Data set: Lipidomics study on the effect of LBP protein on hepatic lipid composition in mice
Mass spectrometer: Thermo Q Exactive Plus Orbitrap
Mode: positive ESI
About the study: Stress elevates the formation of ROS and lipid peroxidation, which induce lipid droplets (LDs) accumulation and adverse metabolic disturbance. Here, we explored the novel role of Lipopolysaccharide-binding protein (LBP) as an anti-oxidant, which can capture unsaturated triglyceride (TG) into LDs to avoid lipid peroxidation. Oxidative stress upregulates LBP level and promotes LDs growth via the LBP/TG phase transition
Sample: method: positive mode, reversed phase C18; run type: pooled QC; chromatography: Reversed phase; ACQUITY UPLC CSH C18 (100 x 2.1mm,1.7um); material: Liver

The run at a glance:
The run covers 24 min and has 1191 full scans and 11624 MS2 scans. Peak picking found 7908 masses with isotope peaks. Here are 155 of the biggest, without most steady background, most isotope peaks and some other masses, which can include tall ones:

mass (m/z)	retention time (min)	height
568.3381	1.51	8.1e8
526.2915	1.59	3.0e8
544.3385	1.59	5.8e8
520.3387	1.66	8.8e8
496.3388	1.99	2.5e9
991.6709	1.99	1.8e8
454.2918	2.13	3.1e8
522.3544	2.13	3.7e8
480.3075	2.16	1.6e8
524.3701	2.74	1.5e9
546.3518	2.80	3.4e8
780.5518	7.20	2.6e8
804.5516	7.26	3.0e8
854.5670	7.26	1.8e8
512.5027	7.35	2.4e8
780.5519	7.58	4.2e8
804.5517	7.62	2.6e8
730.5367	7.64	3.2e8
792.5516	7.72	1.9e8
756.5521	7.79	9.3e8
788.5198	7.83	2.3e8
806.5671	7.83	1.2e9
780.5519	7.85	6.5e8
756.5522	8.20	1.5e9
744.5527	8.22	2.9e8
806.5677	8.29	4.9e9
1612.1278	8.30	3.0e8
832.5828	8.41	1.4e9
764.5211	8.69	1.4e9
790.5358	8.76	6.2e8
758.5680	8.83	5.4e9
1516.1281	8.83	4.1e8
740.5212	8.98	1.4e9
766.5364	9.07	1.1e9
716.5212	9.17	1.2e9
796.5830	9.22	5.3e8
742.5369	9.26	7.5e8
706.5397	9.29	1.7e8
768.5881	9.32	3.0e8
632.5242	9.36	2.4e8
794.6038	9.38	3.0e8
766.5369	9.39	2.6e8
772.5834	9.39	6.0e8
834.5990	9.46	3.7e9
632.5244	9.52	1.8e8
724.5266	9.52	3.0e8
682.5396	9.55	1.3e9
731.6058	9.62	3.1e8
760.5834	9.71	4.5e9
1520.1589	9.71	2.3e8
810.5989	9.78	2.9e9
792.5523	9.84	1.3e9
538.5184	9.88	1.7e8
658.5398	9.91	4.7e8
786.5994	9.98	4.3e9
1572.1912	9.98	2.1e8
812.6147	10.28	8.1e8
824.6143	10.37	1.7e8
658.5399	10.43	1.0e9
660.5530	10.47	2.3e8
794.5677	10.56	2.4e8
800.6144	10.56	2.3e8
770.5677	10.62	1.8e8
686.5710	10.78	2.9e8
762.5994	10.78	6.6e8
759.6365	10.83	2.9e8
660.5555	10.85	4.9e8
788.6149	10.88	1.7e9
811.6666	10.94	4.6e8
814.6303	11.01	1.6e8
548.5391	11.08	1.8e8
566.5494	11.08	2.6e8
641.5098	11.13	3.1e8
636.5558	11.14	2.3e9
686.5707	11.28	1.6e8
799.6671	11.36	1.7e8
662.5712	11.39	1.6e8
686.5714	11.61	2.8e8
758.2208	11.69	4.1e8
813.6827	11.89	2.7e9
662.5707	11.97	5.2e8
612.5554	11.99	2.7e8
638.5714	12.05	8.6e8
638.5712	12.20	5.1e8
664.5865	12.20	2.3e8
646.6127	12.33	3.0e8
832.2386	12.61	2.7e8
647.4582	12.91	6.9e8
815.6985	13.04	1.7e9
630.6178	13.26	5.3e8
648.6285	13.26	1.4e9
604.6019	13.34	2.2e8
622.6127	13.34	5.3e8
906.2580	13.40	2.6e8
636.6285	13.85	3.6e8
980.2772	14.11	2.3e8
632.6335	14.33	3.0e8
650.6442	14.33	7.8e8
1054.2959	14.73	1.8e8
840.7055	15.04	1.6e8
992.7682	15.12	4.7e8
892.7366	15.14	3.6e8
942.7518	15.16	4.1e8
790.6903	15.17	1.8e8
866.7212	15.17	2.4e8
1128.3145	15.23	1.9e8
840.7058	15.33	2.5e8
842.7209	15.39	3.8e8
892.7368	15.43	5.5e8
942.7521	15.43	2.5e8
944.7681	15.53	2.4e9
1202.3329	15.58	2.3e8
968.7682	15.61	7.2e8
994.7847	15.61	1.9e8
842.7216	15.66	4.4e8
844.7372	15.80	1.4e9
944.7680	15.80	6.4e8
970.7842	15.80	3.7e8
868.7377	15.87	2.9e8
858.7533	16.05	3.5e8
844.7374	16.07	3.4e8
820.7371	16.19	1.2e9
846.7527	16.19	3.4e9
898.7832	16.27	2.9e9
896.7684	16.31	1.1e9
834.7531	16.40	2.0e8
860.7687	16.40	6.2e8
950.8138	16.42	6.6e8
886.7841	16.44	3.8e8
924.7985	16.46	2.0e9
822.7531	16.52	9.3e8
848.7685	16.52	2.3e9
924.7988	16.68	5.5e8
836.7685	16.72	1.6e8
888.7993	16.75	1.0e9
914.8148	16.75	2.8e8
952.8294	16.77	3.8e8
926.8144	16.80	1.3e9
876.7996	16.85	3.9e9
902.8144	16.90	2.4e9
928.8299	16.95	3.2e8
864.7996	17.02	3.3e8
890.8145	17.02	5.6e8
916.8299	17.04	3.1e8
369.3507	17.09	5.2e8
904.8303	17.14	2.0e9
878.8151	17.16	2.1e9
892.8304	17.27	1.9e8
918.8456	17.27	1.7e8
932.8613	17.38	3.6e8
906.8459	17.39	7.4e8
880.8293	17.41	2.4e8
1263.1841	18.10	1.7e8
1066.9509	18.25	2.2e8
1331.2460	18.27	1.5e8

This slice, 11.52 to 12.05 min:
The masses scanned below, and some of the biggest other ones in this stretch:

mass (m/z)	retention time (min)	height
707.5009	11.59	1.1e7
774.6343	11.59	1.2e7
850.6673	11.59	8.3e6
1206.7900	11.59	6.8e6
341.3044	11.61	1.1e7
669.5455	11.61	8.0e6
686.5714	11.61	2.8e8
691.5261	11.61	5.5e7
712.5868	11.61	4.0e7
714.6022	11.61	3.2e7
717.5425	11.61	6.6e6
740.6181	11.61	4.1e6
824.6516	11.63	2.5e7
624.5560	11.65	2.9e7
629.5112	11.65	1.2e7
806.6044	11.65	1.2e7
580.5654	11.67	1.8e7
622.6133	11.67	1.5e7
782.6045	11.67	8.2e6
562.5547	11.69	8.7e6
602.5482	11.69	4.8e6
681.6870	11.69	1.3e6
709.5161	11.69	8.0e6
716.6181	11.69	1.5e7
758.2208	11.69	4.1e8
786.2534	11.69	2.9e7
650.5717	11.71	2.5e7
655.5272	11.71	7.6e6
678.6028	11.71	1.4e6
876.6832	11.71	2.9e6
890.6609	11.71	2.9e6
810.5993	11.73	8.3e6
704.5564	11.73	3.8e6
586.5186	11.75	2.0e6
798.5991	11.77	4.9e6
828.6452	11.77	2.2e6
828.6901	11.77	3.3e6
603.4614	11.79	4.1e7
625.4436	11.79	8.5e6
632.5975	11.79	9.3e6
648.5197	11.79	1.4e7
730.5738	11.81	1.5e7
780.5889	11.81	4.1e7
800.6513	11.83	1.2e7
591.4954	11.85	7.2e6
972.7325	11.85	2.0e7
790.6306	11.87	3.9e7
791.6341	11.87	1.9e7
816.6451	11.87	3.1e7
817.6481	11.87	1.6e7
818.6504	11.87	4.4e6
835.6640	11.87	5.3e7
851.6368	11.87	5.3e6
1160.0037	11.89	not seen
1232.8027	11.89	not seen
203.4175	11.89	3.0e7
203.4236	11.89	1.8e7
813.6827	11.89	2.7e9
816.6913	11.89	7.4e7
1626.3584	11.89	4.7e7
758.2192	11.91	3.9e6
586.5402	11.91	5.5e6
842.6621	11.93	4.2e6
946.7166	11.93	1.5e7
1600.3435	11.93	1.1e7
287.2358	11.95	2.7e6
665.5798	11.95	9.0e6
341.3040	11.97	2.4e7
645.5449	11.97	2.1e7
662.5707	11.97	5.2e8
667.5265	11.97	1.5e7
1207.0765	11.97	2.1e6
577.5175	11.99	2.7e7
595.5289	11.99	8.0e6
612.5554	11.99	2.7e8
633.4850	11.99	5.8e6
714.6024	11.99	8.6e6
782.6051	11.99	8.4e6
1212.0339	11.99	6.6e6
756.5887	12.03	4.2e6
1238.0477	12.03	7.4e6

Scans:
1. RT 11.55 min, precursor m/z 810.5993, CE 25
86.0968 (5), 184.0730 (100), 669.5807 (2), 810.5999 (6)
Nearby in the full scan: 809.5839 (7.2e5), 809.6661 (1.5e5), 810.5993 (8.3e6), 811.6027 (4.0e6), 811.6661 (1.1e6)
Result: [M+H]+ of PC 38:4, C46H84NO8P (rule-based lipid annotation).
Peak formulas, by exact mass: 86.0968 C5H12N+; 184.0730 C5H15NO4P+; 810.5999 precursor

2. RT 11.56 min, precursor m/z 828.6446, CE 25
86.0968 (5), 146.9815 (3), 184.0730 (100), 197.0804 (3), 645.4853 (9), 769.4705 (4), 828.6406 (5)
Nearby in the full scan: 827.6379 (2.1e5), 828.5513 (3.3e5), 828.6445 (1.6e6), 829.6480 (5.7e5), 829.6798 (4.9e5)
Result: Tentative composition C47H91NO8P+.
Peak formulas, by exact mass: 86.0968 C5H12N+; 184.0730 C5H15NO4P+; 645.4853 C36H70O7P+; 828.6406 precursor

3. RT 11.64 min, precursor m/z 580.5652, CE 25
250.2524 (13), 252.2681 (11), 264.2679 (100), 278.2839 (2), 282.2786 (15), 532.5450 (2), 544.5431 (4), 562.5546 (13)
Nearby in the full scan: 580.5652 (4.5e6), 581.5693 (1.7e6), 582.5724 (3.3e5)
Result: The fragments point to ceramide: Cer 18:1;O2/19:0, C37H73NO3, [M+H]+.
Peak formulas, by exact mass: 250.2524 C17H32N+; 252.2681 C17H34N+; 282.2786 C18H36NO+; 562.5546 C37H72NO2+ (loss of H2O)

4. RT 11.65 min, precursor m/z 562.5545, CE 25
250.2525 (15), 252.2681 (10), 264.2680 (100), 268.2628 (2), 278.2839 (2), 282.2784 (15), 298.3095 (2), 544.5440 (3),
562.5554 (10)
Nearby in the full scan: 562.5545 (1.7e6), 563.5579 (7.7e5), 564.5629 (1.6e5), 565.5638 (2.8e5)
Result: Appears at about the same time as scan 3, and together they fit one molecule, C37H73NO3, as [M+H]+ there and [M+H-H2O]+ here. Lipid: Cer 18:1;O2/19:0 (C37H73NO3, [M+H-H2O]+). Double-bond positions are not determined.
Peak formulas, by exact mass: 250.2525 C17H32N+; 252.2681 C17H34N+; 264.2680 C18H34N+; 562.5554 precursor

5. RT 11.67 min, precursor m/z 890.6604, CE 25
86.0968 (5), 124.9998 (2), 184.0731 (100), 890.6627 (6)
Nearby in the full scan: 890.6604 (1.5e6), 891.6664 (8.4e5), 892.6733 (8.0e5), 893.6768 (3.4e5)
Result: Lipid PC 44:6 (C52H92NO8P, [M+H]+); chains and positions are not fixed. Confidence 1.00.
Peak formulas, by exact mass: 86.0968 C5H12N+; 184.0731 C5H15NO4P+; 890.6627 precursor

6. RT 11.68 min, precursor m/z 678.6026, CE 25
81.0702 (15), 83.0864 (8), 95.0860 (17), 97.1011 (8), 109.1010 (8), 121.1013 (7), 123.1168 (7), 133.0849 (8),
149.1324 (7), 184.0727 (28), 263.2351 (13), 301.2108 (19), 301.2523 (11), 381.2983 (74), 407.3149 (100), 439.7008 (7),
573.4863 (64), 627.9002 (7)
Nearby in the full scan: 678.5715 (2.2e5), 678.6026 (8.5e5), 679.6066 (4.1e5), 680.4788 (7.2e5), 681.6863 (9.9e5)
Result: Tentative composition C42H80NO5+.
Peak formulas, by exact mass: 81.0702 C6H9+; 83.0864 C6H11+; 95.0860 C7H11+; 97.1011 C7H13+; 109.1010 C8H13+; 121.1013 C9H13+; 123.1168 C9H15+; 149.1324 C11H17+; 301.2523 C21H33O+; 407.3149 C25H43O4+

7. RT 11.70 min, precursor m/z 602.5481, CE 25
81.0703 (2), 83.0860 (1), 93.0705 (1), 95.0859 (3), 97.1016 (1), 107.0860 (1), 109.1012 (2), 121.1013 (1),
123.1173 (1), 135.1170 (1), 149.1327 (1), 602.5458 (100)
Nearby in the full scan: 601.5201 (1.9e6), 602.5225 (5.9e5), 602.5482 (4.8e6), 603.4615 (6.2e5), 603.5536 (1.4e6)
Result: Appears at about the same time as scan 3, and together they fit one molecule, C37H73NO3, as [M+H]+ there and [M+Na]+ here. From this scan alone: Fragments with one fitting formula: 149.1327 C11H17+, 135.1170 C10H15+, 123.1173 C9H15+, 121.1013 C9H13+, 109.1012 C8H13+, 107.0860 C8H11+, 97.1016 C7H13+, 95.0859 C7H11+, 93.0705 C7H9+, 83.0860 C6H11+, 81.0703 C6H9+. No confident formula. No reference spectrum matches.

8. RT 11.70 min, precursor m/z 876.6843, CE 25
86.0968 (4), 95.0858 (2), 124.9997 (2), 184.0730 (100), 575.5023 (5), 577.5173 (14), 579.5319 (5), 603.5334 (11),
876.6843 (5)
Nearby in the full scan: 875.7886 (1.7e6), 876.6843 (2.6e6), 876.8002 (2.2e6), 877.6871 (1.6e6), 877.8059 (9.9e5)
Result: ether phosphatidylcholine; PC O-44:6; C52H94NO7P; [M+H]+. Only the total of carbons and double bonds is known.
Peak formulas, by exact mass: 86.0968 C5H12N+; 184.0730 C5H15NO4P+; 575.5023 C37H67O4+; 603.5334 C39H71O4+; 876.6843 precursor

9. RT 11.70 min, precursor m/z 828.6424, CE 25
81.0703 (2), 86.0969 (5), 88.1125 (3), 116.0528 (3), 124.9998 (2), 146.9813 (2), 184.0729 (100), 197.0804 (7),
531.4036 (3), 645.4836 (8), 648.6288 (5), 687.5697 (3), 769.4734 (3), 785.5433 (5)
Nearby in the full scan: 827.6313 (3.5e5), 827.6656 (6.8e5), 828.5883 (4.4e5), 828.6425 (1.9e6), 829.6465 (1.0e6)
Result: Tentative composition C47H91NO8P+.
Peak formulas, by exact mass: 86.0969 C5H12N+; 184.0729 C5H15NO4P+; 197.0804 C10H13O4+; 648.6288 C42H82NO3+

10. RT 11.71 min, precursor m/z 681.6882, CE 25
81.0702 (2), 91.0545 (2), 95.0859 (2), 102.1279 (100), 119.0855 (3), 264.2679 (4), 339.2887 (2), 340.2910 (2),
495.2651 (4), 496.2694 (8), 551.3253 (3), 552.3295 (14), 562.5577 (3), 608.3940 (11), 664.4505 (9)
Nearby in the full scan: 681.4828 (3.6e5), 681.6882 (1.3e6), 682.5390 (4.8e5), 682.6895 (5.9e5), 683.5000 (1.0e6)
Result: Fragments with one fitting formula: 102.1279 C6H16N+. Tentative formulas, best first: C43H89N2O3+, score 0.15. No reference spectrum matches.

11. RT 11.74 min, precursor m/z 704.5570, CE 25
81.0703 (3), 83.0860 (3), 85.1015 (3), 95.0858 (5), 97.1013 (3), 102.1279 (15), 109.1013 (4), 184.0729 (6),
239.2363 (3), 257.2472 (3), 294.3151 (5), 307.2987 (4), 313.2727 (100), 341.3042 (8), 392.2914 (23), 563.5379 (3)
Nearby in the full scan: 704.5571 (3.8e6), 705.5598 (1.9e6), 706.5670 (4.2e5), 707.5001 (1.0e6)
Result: A weak lead: PE O-34:1, C39H78NO7P, [M+H]+.

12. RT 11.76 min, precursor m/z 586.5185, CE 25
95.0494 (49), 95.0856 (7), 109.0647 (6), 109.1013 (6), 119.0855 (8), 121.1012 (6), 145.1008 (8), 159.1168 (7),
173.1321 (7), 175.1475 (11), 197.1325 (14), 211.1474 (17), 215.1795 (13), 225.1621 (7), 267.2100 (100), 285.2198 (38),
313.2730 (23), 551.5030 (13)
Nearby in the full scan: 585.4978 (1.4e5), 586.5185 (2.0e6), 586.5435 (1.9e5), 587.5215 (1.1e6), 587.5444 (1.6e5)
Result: Fragments with one fitting formula: 173.1321 C13H17+, 159.1168 C12H15+, 145.1008 C11H13+, 121.1012 C9H13+, 119.0855 C9H11+, 109.1013 C8H13+, 95.0856 C7H11+, 95.0494 C6H7O+. No confident formula. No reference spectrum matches.

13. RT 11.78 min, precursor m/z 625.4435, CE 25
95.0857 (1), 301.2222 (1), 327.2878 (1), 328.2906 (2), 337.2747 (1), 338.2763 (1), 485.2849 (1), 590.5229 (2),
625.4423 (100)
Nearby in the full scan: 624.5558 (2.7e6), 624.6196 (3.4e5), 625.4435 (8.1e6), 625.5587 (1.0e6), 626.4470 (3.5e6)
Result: Ion formula C37H62NaO6+; adduct and structure open. This ion alone may not settle the call.

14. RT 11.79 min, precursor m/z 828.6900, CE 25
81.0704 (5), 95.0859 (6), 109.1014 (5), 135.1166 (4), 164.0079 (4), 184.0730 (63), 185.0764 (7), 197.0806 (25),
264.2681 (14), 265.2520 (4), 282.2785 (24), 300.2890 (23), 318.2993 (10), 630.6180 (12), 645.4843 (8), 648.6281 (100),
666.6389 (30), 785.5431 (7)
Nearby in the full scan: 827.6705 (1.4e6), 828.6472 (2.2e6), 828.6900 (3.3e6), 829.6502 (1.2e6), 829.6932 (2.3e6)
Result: Losses from the precursor: C6H10O5 to 666.6389, C6H12O6 to 648.6281. Fragments with one fitting formula: 95.0859 C7H11+, 81.0704 C6H9+. No confident formula. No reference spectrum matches.

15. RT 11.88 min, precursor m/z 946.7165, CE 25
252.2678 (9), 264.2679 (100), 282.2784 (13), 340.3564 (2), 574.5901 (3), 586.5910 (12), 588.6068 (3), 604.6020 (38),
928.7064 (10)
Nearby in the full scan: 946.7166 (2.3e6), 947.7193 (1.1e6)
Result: Ion formula C52H100NO13+; adduct and structure open.

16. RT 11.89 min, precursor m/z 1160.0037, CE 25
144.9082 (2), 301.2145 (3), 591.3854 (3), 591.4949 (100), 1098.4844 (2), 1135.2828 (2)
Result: Ion formula C70H136NaO10+; adduct and structure open. This ion alone may not settle the call. Much of the strong signal is not assigned to this ion.

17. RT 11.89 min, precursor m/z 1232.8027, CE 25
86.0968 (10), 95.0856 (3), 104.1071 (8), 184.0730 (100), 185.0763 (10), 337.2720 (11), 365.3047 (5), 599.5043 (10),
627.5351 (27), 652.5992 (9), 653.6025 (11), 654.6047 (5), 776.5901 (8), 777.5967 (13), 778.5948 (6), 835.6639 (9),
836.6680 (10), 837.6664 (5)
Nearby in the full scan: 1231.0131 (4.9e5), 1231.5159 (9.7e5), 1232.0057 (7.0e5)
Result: Fragments with one fitting formula: 104.1071 C5H14NO+, 86.0968 C5H12N+. No confident formula. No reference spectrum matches.

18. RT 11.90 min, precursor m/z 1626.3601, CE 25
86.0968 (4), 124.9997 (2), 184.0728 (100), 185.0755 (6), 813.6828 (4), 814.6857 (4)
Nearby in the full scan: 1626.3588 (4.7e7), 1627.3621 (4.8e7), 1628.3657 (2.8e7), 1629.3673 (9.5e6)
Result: Lipid SM 42:2;O2 (C47H93N2O6P, [2M+H]+); chains and positions are not fixed. This ion alone may not settle the call. Confidence 0.93.
Peak formulas, by exact mass: 86.0968 C5H12N+

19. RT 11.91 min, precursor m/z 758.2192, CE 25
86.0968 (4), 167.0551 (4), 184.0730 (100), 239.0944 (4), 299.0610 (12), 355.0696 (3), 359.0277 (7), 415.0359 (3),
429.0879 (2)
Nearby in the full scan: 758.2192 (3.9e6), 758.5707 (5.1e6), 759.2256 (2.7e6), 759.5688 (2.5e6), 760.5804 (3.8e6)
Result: Reads as siloxane background ion. This scan alone may not settle the call. Confidence 0.93. The spectrum may be mixed.

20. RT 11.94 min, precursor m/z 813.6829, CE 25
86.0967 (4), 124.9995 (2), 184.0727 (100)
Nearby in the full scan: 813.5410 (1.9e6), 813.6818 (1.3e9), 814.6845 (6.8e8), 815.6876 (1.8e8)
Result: Appears at about the same time as scan 18, and together they fit one molecule, C47H93N2O6P, as [2M+H]+ there and [M+H]+ here. That would make the ion C47H94N2O6P+.

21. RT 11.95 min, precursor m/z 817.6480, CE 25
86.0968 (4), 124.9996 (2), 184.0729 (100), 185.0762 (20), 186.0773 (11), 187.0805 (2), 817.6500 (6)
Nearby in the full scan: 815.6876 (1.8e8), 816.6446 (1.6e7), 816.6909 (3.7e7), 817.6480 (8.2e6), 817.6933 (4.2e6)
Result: Lipid PC 38:1 (C46H90NO8P, [M+H]+); chains and positions are not fixed. The selected precursor is its M+1 isotope peak. Confidence 0.93.

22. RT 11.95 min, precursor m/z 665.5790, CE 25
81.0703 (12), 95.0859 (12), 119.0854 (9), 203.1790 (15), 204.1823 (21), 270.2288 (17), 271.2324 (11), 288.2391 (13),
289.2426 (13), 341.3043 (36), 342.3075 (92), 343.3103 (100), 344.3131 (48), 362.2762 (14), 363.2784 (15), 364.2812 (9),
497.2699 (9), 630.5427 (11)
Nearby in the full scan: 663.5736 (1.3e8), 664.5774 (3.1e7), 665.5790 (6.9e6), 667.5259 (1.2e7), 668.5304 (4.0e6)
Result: Losses from the precursor: H2O + NH3 to 630.5427. Fragments with one fitting formula: 119.0854 C9H11+, 95.0859 C7H11+, 81.0703 C6H9+. No confident formula. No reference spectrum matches.

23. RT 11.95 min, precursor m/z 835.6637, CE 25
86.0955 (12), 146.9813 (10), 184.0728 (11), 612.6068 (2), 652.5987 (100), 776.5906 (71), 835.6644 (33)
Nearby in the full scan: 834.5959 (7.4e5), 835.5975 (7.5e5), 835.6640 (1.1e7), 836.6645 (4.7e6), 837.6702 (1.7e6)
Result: Lipid SM 42:2;O2 (C47H93N2O6P, [M+Na]+); chains and positions are not fixed. Confidence 0.96.

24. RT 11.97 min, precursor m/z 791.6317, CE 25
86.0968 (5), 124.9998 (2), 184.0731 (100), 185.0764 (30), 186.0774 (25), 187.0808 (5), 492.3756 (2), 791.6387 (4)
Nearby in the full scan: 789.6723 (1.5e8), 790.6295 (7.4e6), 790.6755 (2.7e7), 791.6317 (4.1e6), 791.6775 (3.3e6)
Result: Ion formula C44H89NO8P+; adduct and structure open. Confidence 0.93. Likely class: Glycerophospholipids. The selected precursor is its M+1 isotope peak.

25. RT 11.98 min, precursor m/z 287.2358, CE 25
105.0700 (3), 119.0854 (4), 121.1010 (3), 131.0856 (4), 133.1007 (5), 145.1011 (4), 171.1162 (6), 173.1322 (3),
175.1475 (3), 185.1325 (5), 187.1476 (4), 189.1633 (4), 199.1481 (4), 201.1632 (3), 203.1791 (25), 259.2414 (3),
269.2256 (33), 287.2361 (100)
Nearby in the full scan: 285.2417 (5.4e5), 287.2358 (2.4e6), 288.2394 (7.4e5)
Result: Ion formula C20H31O+; adduct and structure open. Confidence 1.00.
Peak formulas, by exact mass: 105.0700 C8H9+; 119.0854 C9H11+; 121.1010 C9H13+; 131.0856 C10H11+; 133.1007 C10H13+; 145.1011 C11H13+; 171.1162 C13H15+; 173.1322 C13H17+; 175.1475 C13H19+; 185.1325 C14H17+; 187.1476 C14H19+; 189.1633 C14H21+ (loss of C6H10O); 199.1481 C15H19+ (loss of C5H12O); 203.1791 C15H23+ (loss of C5H8O); 287.2361 precursor

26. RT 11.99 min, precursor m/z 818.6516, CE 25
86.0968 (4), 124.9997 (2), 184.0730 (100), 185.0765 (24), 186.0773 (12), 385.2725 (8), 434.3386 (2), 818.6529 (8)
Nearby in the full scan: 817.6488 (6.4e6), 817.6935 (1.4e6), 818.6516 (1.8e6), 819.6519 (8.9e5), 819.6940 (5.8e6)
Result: Probably PC 38:1, C46H90NO8P, as [M+H]+. The selected precursor is its M+2 isotope peak. Confidence 0.87.

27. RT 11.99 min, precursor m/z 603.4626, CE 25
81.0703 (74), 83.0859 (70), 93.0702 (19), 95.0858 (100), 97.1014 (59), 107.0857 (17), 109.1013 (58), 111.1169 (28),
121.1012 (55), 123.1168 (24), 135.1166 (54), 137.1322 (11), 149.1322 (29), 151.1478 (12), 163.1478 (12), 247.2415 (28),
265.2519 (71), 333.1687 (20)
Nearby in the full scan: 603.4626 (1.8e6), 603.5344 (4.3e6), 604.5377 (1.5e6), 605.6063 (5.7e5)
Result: C37H63O6+; most likely C37H62O6 as [M+H]+. No structure assigned. Confidence 0.88. Likely class: Benzene and substituted derivatives. This scan alone may not settle the call. The spectrum may be mixed.
Structure candidates for C37H62O6 [M+H]+, most likely first: 1-O,2-O-didecyl 4-O-octyl benzene-1,2,4-tricarboxylate, CCCCCCCCCCOC(=O)c1ccc(C(=O)OCCCCCCCC)cc1C(=O)OCCCCCCCCCC, p=0.15; 2-O,4-O-didecyl 1-O-octyl benzene-1,2,4-tricarboxylate, CCCCCCCCCCOC(=O)c1ccc(C(=O)OCCCCCCCC)c(C(=O)OCCCCCCCCCC)c1, p=0.07; 1-O,4-O-didecyl 2-O-octyl benzene-1,2,4-tricarboxylate, CCCCCCCCCCOC(=O)c1ccc(C(=O)OCCCCCCCCCC)c(C(=O)OCCCCCCCC)c1, p=0.07; other, p=0.71
Peak formulas, by exact mass: 81.0703 C6H9+; 83.0859 C6H11+; 93.0702 C7H9+; 95.0858 C7H11+; 97.1014 C7H13+; 107.0857 C8H11+; 109.1013 C8H13+; 111.1169 C8H15+; 121.1012 C9H13+; 123.1168 C9H15+; 135.1166 C10H15+; 137.1322 C10H17+; 149.1322 C11H17+; 151.1478 C11H19+; 163.1478 C12H19+; 247.2415 C18H31+

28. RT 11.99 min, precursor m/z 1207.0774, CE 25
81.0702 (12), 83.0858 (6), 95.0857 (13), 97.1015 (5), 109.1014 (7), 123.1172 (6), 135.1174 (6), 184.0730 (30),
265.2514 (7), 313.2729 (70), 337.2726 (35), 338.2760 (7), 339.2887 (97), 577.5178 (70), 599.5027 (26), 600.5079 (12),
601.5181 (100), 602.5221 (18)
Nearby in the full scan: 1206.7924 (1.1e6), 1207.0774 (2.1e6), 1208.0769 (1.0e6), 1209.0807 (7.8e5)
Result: Fragments with one fitting formula: 135.1174 C10H15+, 123.1172 C9H15+, 109.1014 C8H13+, 97.1015 C7H13+, 95.0857 C7H11+, 83.0858 C6H11+, 81.0702 C6H9+. No confident formula. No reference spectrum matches.

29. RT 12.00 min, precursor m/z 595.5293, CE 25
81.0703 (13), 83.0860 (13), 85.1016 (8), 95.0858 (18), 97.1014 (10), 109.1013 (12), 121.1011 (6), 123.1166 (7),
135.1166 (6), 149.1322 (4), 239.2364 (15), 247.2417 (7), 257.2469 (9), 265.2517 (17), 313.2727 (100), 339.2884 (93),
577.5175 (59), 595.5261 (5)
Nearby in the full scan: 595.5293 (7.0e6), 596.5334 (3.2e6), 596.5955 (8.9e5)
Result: Ion formula C37H71O5+; adduct and structure open.

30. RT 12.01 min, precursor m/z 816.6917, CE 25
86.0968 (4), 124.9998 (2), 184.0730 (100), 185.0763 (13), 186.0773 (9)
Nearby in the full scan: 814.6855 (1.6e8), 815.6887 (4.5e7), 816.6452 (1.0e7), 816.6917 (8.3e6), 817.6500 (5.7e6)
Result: Tentative composition C46H95N3O6P+. This ion alone may not settle the call. Confidence 0.54. The spectrum may be mixed.
Peak formulas, by exact mass: 86.0968 C5H12N+

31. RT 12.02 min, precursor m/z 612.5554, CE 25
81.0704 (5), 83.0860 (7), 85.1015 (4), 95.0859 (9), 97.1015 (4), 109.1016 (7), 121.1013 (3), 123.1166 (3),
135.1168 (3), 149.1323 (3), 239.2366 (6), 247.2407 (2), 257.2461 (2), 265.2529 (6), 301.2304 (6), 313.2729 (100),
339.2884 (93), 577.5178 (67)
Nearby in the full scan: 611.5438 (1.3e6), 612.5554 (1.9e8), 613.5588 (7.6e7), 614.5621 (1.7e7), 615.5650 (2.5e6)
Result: Appears at about the same time as scan 29, and together they fit one molecule, C37H70O5, as [M+H]+ there and [M+NH4]+ here. Fragments are those of a diacylglycerol. Mass fits DG 16:0_18:1, C37H70O5, as [M+NH4]+.
Peak formulas, by exact mass: 81.0704 C6H9+; 83.0860 C6H11+; 85.1015 C6H13+; 95.0859 C7H11+; 97.1015 C7H13+; 109.1016 C8H13+; 239.2366 C16H31O+; 265.2529 C18H33O+; 577.5178 C37H69O4+ (loss of H2O + NH3)

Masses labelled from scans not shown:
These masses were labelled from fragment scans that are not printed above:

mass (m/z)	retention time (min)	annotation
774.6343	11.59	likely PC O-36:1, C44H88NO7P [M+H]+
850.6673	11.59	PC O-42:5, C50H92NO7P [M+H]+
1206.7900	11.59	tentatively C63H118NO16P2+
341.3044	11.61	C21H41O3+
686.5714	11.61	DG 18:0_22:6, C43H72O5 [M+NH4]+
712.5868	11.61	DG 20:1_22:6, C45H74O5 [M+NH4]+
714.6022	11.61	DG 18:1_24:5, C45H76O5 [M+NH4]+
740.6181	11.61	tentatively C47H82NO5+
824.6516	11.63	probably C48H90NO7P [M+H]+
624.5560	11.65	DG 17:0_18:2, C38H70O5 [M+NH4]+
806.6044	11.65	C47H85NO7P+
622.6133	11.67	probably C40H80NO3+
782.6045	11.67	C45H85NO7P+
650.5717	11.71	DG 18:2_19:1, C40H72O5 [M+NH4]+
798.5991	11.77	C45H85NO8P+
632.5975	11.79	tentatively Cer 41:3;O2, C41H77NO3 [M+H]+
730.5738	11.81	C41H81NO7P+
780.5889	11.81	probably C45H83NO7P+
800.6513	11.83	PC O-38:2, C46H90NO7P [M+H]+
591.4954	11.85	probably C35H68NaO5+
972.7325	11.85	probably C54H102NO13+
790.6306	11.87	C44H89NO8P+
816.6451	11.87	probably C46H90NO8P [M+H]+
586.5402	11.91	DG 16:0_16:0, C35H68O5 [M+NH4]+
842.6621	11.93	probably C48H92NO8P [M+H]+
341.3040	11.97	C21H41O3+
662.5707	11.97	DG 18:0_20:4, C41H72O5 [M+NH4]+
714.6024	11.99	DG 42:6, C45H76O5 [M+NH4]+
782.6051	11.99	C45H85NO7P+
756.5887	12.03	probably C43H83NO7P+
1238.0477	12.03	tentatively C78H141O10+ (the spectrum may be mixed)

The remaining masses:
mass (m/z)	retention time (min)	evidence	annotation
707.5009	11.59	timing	probably [M+K]+ of the molecule that gives 686.5714 (DG 18:0_22:6)
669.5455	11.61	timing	probably [M+H]+ of the molecule that gives 686.5714 (DG 18:0_22:6)
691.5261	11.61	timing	probably [M+Na]+ of the molecule that gives 686.5714 (DG 18:0_22:6)
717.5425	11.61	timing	probably [M+Na]+ of the molecule that gives 712.5868 (DG 20:1_22:6)
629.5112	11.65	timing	probably [M+Na]+ of the molecule that gives 624.5560 (DG 17:0_18:2)
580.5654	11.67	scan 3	Cer 18:1;O2/19:0, C37H73NO3 [M+H]+
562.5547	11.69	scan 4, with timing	probably [M+H-H2O]+ of the molecule that gives 580.5654 (Cer 18:1;O2/19:0)
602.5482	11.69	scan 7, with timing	probably [M+Na]+ of the molecule that gives 580.5654 (Cer 18:1;O2/19:0)
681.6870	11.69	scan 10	unknown
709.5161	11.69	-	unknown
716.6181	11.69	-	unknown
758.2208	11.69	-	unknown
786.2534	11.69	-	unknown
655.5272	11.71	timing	probably [M+Na]+ of the molecule that gives 650.5717 (DG 18:2_19:1)
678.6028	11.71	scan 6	tentatively C42H80NO5+
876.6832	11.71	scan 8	PC O-44:6, C52H94NO7P [M+H]+
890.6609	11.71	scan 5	PC 44:6, C52H92NO8P [M+H]+
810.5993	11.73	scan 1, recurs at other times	PC 38:4, C46H84NO8P [M+H]+ (perhaps background, or a peak's tail)
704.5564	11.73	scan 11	tentatively PE O-34:1, C39H78NO7P [M+H]+
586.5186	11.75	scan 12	unknown
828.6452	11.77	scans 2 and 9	tentatively C47H91NO8P+
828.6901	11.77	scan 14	unknown
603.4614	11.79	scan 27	probably C37H62O6 [M+H]+ (the spectrum may be mixed)
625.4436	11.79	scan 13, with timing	probably [M+Na]+ of the molecule that gives 603.4614 (C37H62O6)
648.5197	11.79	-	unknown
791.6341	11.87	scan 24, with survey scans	probably an isotope peak of 790.6306
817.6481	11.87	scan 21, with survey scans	probably an isotope peak of 816.6451
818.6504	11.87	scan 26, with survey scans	probably an isotope peak of 816.6451
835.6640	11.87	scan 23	SM 42:2;O2, C47H93N2O6P [M+Na]+
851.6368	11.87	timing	probably [M+K]+ of the molecule that gives 835.6640 (SM 42:2;O2)
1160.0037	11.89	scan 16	probably C70H136NaO10+ (the spectrum may be mixed) (not in the survey scan, so doubtful)
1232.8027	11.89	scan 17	unknown
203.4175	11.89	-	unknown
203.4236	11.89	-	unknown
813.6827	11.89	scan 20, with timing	probably [M+H]+ of the molecule that gives 835.6640 (SM 42:2;O2)
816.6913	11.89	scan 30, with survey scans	probably an isotope peak of 813.6827, and not the ion that its scan alone suggests
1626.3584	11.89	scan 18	likely SM 42:2;O2, C47H93N2O6P [2M+H]+
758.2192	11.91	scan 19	probably a siloxane background ion
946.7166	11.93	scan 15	probably C52H100NO13+
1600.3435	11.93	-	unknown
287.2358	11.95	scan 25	C20H31O+
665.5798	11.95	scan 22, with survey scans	probably an isotope peak of 662.5707
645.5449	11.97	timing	probably [M+H]+ of the molecule that gives 662.5707 (DG 18:0_20:4)
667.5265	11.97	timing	probably [M+Na]+ of the molecule that gives 662.5707 (DG 18:0_20:4)
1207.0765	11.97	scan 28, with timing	probably [2M+NH4]+ of the molecule that gives 612.5554 (DG 16:0_18:1)
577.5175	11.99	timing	probably [M+H-H2O]+ of the molecule that gives 612.5554 (DG 16:0_18:1)
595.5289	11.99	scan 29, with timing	probably [M+H]+ of the molecule that gives 612.5554 (DG 16:0_18:1)
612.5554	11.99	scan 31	DG 16:0_18:1, C37H70O5 [M+NH4]+
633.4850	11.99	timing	probably [M+K]+ of the molecule that gives 612.5554 (DG 16:0_18:1)
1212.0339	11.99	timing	probably [2M+Na]+ of the molecule that gives 612.5554 (DG 16:0_18:1)

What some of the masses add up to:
- At 11.61 min, 4 masses probably come from one molecule, DG 18:0_22:6 (C43H72O5): 686.5714 [M+NH4]+, 669.5455 [M+H]+, 691.5261 [M+Na]+ and 707.5009 [M+K]+.
- At 11.61 min, 2 masses probably come from one molecule, DG 20:1_22:6 (C45H74O5): 712.5868 [M+NH4]+ and 717.5425 [M+Na]+.
- At 11.65 min, 2 masses probably come from one molecule, DG 17:0_18:2 (C38H70O5): 624.5560 [M+NH4]+ and 629.5112 [M+Na]+.
- At 11.67 min, 3 masses probably come from one molecule, Cer 18:1;O2/19:0 (C37H73NO3): 580.5654 [M+H]+, 602.5482 [M+Na]+ and 562.5547 [M+H-H2O]+.
- At 11.71 min, 2 masses probably come from one molecule, DG 18:2_19:1 (C40H72O5): 650.5717 [M+NH4]+ and 655.5272 [M+Na]+.
- At 11.79 min, 2 masses probably come from one molecule, C37H62O6: 603.4614 [M+H]+ and 625.4436 [M+Na]+.
- At 11.87 min, 3 masses probably come from one molecule, SM 42:2;O2 (C47H93N2O6P): 835.6640 [M+Na]+, 813.6827 [M+H]+ and 851.6368 [M+K]+.
- At 11.97 min, 3 masses probably come from one molecule, DG 18:0_20:4 (C41H72O5): 662.5707 [M+NH4]+, 645.5449 [M+H]+ and 667.5265 [M+Na]+.
- At 11.99 min, 6 masses probably come from one molecule, DG 16:0_18:1 (C37H70O5): 612.5554 [M+NH4]+, 595.5289 [M+H]+, 633.4850 [M+K]+, 577.5175 [M+H-H2O]+, 1212.0339 [2M+Na]+ and 1207.0765 [2M+NH4]+.